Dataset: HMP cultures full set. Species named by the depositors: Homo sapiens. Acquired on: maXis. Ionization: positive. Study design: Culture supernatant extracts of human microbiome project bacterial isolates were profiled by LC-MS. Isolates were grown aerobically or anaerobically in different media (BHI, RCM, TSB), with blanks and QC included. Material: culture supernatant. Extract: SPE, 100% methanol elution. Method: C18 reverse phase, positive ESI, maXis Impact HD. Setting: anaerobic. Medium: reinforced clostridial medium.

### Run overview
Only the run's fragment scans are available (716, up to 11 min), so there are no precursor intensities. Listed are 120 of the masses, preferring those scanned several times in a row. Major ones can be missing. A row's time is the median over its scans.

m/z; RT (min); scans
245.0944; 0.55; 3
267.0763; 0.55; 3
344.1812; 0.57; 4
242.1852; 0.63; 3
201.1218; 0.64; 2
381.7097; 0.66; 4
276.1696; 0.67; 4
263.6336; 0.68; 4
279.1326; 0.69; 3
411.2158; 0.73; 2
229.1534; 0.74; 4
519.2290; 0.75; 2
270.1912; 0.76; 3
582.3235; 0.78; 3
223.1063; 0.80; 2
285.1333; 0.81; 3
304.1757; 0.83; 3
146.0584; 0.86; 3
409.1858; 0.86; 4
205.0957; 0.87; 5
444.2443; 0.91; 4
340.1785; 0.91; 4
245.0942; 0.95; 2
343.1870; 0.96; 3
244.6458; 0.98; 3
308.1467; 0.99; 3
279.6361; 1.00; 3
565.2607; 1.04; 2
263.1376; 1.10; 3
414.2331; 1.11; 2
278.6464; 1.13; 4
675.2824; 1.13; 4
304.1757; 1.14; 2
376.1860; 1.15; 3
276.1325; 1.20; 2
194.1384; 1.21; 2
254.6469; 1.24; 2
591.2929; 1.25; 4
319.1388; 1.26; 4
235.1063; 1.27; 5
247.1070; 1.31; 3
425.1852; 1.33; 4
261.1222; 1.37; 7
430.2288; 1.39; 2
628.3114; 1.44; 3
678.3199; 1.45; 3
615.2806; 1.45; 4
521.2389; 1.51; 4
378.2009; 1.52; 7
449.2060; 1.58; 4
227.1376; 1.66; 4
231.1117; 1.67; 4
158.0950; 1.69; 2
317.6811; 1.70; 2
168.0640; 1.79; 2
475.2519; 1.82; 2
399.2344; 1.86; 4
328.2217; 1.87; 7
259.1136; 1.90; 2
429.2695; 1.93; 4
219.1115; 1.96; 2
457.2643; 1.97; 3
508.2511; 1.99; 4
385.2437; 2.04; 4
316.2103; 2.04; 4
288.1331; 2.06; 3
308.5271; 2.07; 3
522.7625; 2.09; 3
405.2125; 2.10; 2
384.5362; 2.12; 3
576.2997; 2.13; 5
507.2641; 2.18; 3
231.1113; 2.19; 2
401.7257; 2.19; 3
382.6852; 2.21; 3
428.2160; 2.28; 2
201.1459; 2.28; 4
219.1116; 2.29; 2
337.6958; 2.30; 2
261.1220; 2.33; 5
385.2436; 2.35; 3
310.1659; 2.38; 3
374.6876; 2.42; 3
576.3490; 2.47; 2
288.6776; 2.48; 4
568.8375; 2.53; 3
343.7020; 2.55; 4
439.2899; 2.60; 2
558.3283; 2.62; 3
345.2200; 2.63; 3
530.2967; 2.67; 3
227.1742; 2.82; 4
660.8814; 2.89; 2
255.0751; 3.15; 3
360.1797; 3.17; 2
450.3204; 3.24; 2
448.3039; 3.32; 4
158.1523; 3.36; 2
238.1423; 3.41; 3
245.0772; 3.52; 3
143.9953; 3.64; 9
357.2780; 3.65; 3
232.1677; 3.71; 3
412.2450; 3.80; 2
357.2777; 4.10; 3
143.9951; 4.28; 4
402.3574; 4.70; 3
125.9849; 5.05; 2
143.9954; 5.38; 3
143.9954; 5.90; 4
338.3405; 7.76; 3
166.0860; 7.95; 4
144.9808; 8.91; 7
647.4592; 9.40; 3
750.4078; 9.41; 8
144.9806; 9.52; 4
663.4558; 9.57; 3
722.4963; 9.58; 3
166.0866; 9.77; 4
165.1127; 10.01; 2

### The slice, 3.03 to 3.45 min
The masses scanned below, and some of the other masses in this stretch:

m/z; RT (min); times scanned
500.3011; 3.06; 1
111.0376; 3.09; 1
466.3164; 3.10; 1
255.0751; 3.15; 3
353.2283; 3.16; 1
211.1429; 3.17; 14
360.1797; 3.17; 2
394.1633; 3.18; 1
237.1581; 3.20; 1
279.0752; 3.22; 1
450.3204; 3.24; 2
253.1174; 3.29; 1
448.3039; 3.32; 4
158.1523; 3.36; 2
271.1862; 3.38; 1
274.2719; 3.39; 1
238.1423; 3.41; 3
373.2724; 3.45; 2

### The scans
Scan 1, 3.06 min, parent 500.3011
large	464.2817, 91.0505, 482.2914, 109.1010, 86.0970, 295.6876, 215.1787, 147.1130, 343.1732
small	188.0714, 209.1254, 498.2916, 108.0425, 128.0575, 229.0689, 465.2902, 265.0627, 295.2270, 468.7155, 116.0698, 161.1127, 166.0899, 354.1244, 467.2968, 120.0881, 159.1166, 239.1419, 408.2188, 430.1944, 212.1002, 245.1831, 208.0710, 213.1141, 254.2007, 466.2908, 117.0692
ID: Best ion formula, uncertain: C29H42NO6+.
Annotated peaks:
  m/z 86.0970 C5H12N+
  m/z 109.1010 C8H13+
  m/z 116.0698 C5H10NO2+
  m/z 117.0692 C9H9+
  m/z 159.1166 C12H15+
  m/z 188.0714 C11H10NO2+
  m/z 208.0710 C11H12O4+•
  m/z 213.1141 C14H15NO+•
  m/z 215.1787 C16H23+
  m/z 229.0689 C10H13O6+
  m/z 239.1419 C17H19O+
  m/z 254.2007 C19H26+•
  m/z 295.2270 C18H31O3+
  m/z 464.2817 C29H38NO4+ (2 H2O lost)
  m/z 482.2914 C29H40NO5+ (H2O lost)

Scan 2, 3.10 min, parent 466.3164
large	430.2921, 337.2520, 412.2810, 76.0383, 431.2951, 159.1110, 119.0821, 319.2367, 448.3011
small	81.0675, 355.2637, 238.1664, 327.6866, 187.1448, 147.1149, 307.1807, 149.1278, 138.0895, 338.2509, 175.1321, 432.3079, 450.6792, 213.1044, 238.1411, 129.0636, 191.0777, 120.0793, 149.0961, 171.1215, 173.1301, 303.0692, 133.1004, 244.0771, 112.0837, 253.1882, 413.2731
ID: Ion C26H44NO6+, likely [M+H]+ of C26H43NO6; structure open. Likely class: Steroids and steroid derivatives.
Annotated peaks:
  m/z 76.0383 C2H6NO2+
  m/z 120.0793 C8H10N+
  m/z 133.1004 C10H13+
  m/z 149.0961 C10H13O+
  m/z 175.1321 C9H19O3+
  m/z 337.2520 C24H33O+
  m/z 338.2509 C16H36NO6+
  m/z 355.2637 C24H35O2+
  m/z 430.2921 C26H40NO4+ (2 H2O lost)
  m/z 448.3011 C26H42NO5+ (H2O lost)

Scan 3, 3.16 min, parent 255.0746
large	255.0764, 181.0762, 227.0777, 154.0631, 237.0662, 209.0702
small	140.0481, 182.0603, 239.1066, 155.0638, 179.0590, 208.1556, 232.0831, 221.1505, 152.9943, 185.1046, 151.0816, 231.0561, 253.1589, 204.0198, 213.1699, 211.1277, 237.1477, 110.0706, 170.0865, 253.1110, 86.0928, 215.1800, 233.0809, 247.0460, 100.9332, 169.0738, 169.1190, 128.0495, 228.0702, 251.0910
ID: Ion C14H11N2O3+, likely [M+H]+ of C14H10N2O3; structure open. A better scan would help confirm this.
Annotated peaks:
  m/z 128.0495 C9H6N+
  m/z 140.0481 C10H6N+
  m/z 179.0590 C12H7N2+ (C2H4O3 lost)
  m/z 181.0762 C12H9N2+ (C2H2O3 lost)
  m/z 182.0603 C12H8NO+ (C2H3NO2 lost)
  m/z 209.0702 C13H9N2O+ (CH2O2 lost)
  m/z 237.0662 C14H9N2O2+ (H2O lost)
  m/z 255.0764 precursor

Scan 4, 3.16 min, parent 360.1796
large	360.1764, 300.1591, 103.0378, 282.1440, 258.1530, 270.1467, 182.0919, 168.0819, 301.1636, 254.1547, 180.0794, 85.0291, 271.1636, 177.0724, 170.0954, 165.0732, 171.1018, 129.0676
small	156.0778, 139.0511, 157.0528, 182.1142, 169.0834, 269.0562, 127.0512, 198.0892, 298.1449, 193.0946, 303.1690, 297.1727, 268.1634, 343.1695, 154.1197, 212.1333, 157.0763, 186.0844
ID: Ion C20H26NO5+, likely [M+H]+ of C20H25NO5; structure open. A better scan would help confirm this.
Chance of each structure for C20H25NO5 [M+H]+:
  CCC(C)C=C(C)C=Cc1cc2c(cn1)C(=O)C(C)(O)C2(O)C(=O)OC: 16%
  none of these: 84%
Annotated peaks:
  m/z 85.0291 C4H5O2+
  m/z 103.0378 C4H7O3+
  m/z 157.0528 C10H7NO+•
  m/z 170.0954 C12H12N+
  m/z 171.1018 C9H15O3+
  m/z 180.0794 C13H10N+
  m/z 182.0919 C10H14O3+•
  m/z 198.0892 C10H14O4+•
  m/z 254.1547 C17H20NO+
  m/z 270.1467 C17H20NO2+ (C3H6O3 lost)
  m/z 282.1440 C15H22O5+•
  m/z 297.1727 C19H23NO2+•
  m/z 298.1449 C18H20NO3+ (C2H6O2 lost)
  m/z 300.1591 C18H22NO3+ (C2H4O2 lost)
  m/z 360.1764 precursor

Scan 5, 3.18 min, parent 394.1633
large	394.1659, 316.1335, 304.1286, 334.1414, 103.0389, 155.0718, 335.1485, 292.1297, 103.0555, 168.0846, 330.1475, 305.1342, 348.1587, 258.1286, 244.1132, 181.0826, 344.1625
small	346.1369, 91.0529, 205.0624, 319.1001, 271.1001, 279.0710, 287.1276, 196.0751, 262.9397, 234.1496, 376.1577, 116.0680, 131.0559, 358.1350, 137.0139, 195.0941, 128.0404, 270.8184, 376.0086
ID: Best ion formula, uncertain: C23H24NO5+.
Annotated peaks:
  m/z 91.0529 C7H7+
  m/z 103.0389 C4H7O3+
  m/z 155.0718 C11H9N+•
  m/z 196.0751 C13H10NO+
  m/z 244.1132 C18H14N+
  m/z 258.1286 C19H16N+
  m/z 271.1001 C19H13NO+•
  m/z 287.1276 C17H19O4+
  m/z 292.1297 C16H20O5+•
  m/z 304.1286 C17H20O5+•
  m/z 316.1335 C21H18NO2+ (C2H6O3 lost)
  m/z 330.1475 C22H20NO2+ (CH2O2 + H2O lost)
  m/z 334.1414 C21H20NO3+ (C2H4O2 lost)
  m/z 335.1485 C21H21NO3+•
  m/z 348.1587 C22H22NO3+ (CH2O2 lost)
  m/z 394.1659 precursor

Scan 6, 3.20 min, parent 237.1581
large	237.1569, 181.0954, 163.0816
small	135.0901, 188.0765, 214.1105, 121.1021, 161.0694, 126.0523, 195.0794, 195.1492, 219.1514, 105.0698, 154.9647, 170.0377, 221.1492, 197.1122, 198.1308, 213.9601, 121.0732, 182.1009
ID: Precursor loses C4H8 to 181.0954. By mass alone: 105.0698 C8H9+.

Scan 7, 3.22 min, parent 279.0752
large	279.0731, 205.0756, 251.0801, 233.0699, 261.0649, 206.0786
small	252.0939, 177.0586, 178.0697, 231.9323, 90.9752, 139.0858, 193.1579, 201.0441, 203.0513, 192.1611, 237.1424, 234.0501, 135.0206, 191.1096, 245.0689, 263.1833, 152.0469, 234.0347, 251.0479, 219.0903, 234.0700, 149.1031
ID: Formula candidates: C16H11N2O3+, score 0.75. Top candidate: [M+H]+ of C16H10N2O3. Under C16H11N2O3+: assigned ions: 261.0649 C16H9N2O2+, 251.0801 C15H11N2O2+, 233.0699 C15H9N2O+, 205.0756 C14H9N2+. Precursor loses H2O to 261.0649, CO to 251.0801, CH2O2 to 233.0699, C2H2O3 to 205.0756.

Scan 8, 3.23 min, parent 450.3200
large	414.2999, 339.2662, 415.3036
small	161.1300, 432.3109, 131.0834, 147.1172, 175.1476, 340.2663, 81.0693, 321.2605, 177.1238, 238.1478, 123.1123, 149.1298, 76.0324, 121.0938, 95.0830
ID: [M+H]+ of C26H43NO5, probably Glycoursodeoxycholic acid, CC(CCC(=O)NCC(=O)O)C1CCC2C3C(O)CC4CC(O)CCC4(C)C3CCC12C. Likely class: Steroids and steroid derivatives. A better scan would help confirm this.
Chance of each structure for C26H43NO5 [M+H]+:
  Glycoursodeoxycholic acid, CC(CCC(=O)NCC(=O)O)C1CCC2C3C(O)CC4CC(O)CCC4(C)C3CCC12C: 78%
  glycodeoxycholic acid, CC(CCC(=O)NCC(=O)O)C1CCC2C3CCC4CC(O)CCC4(C)C3CC(O)C12C: 3%
  none of these: 19%
Annotated peaks:
  m/z 81.0693 C6H9+
  m/z 147.1172 C11H15+
  m/z 175.1476 C13H19+
  m/z 321.2605 C17H37O5+
  m/z 339.2662 C24H35O+
  m/z 414.2999 C26H40NO3+ (2 H2O lost)
  m/z 432.3109 C26H42NO4+ (H2O lost)

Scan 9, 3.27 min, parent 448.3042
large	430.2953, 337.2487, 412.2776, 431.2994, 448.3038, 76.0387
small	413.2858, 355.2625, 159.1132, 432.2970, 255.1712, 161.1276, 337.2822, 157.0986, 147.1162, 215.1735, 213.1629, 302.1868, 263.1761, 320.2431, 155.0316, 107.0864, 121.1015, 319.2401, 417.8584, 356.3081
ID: Composition C26H42NO5+; not identified further. A better scan would help confirm this.
Chance of each structure:
  7-oxo-glycolithocholate, CC(CCC(=O)NCC(=O)O)C1CCC2C3C(=O)CC4CC(O)CCC4(C)C3CCC12C as [M+H]+: 13%
  CC(CCC(=O)NCC(=O)O)C1CCC2C3(O)CCC4CC(O)CCC4(C)C3CC(O)C12C as [M+H-H2O]+: 4%
  none of these: 83%
Annotated peaks:
  m/z 76.0387 C2H6NO2+
  m/z 107.0864 C8H11+
  m/z 121.1015 C9H13+
  m/z 147.1162 C11H15+
  m/z 213.1629 C16H21+
  m/z 319.2401 C24H31+
  m/z 320.2431 C16H34NO5+
  m/z 355.2625 C24H35O2+ (C2H7NO3 lost)
  m/z 430.2953 C26H40NO4+ (H2O lost)
  m/z 448.3038 precursor

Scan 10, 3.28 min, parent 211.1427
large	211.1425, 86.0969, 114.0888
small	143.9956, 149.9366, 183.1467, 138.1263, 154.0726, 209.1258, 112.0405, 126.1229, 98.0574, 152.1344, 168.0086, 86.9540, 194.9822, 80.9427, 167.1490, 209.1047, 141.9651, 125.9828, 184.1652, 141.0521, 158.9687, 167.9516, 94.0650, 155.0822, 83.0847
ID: Tentatively Cyclo(proline-leucine), CC(C)CC1NC(=O)C2CCCN2C1=O or a related isomer (C11H18N2O2, [M+H]+).

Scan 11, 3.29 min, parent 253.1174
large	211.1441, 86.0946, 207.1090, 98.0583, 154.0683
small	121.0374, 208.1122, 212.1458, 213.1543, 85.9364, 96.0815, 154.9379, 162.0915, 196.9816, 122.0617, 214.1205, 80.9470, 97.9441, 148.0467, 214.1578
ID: Best ion formula, uncertain: C12H17N2O4+. A better scan would help confirm this. Much of the strong signal is not assigned to this ion.

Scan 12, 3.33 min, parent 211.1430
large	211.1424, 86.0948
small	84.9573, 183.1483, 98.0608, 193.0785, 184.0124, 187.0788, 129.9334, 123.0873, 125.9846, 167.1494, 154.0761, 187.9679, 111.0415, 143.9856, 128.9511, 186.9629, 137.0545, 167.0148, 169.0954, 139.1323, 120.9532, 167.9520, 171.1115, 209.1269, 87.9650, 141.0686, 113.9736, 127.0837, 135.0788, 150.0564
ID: Best ion formula, uncertain: C11H19N2O2+.

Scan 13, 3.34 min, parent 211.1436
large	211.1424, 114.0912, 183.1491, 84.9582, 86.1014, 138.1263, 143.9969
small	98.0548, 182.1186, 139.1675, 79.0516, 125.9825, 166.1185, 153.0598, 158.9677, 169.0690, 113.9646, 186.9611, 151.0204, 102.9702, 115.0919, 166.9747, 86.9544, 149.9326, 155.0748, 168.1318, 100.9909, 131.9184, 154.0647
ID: Tentatively Cyclo(proline-leucine), CC(C)CC1NC(=O)C2CCCN2C1=O or a related isomer (C11H18N2O2, [M+H]+).

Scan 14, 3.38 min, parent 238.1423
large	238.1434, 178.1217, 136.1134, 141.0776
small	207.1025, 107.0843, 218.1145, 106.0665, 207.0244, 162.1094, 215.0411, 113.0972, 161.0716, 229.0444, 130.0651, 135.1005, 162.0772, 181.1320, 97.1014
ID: Ion C13H20NO3+, likely [M+H]+ of C13H19NO3; structure open. A better scan would help confirm this.
Annotated peaks:
  m/z 97.1014 C7H13+
  m/z 107.0843 C8H11+
  m/z 130.0651 C9H8N+
  m/z 135.1005 C6H15O3+
  m/z 178.1217 C11H16NO+ (C2H4O2 lost)
  m/z 207.1025 C12H15O3+ (CH5N lost)
  m/z 238.1434 precursor

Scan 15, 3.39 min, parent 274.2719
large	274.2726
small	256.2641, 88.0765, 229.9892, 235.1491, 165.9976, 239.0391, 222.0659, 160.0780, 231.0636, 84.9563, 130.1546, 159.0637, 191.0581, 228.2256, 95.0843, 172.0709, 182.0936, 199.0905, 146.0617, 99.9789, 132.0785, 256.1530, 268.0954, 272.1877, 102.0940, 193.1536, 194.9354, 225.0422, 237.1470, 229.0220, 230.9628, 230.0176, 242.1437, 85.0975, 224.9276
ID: Composition C16H36NO2+; not identified further. A better scan would help confirm this.

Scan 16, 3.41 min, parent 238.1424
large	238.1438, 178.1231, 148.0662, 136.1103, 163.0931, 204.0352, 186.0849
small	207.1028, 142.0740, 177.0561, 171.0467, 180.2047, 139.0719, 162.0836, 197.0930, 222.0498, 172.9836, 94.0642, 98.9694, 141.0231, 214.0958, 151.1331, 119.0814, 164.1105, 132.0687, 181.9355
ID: Composition C13H20NO3+; not identified further. A better scan would help confirm this.

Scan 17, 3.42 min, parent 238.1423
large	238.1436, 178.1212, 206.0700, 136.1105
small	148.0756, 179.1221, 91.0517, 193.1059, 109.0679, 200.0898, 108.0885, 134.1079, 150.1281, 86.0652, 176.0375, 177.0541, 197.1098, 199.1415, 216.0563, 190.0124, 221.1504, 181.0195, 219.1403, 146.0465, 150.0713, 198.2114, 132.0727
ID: Ion C13H20NO3+, likely [M+H]+ of C13H19NO3; structure open. A better scan would help confirm this.
Annotated peaks:
  m/z 136.1105 C9H14N+
  m/z 148.0756 C9H10NO+ (C4H10O2 lost)
  m/z 150.1281 C10H16N+ (C3H4O3 lost)
  m/z 178.1212 C11H16NO+ (C2H4O2 lost)
  m/z 238.1436 precursor

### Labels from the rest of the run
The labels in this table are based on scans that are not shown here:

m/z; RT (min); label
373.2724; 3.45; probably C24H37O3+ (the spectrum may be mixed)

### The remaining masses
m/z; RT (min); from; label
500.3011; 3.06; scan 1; tentatively C29H42NO6+
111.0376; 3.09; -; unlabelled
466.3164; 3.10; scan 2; probably C26H43NO6 [M+H]+
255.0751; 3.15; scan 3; probably C14H10N2O3 [M+H]+
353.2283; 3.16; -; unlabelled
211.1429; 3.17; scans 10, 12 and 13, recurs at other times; tentatively Cyclo(proline-leucine) or an isomer, C11H18N2O2 [M+H]+ (perhaps background, or a peak's tail)
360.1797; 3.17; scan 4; probably C20H25NO5 [M+H]+
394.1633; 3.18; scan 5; tentatively C23H24NO5+
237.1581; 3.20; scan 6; unlabelled
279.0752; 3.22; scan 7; unlabelled
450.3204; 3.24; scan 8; likely Glycoursodeoxycholic acid, C26H43NO5 [M+H]+
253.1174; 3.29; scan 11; tentatively C12H17N2O4+ (the spectrum may be mixed)
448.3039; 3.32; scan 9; probably C26H42NO5+
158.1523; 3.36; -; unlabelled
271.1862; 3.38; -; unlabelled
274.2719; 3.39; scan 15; probably C16H36NO2+
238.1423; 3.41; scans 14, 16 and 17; probably C13H19NO3 [M+H]+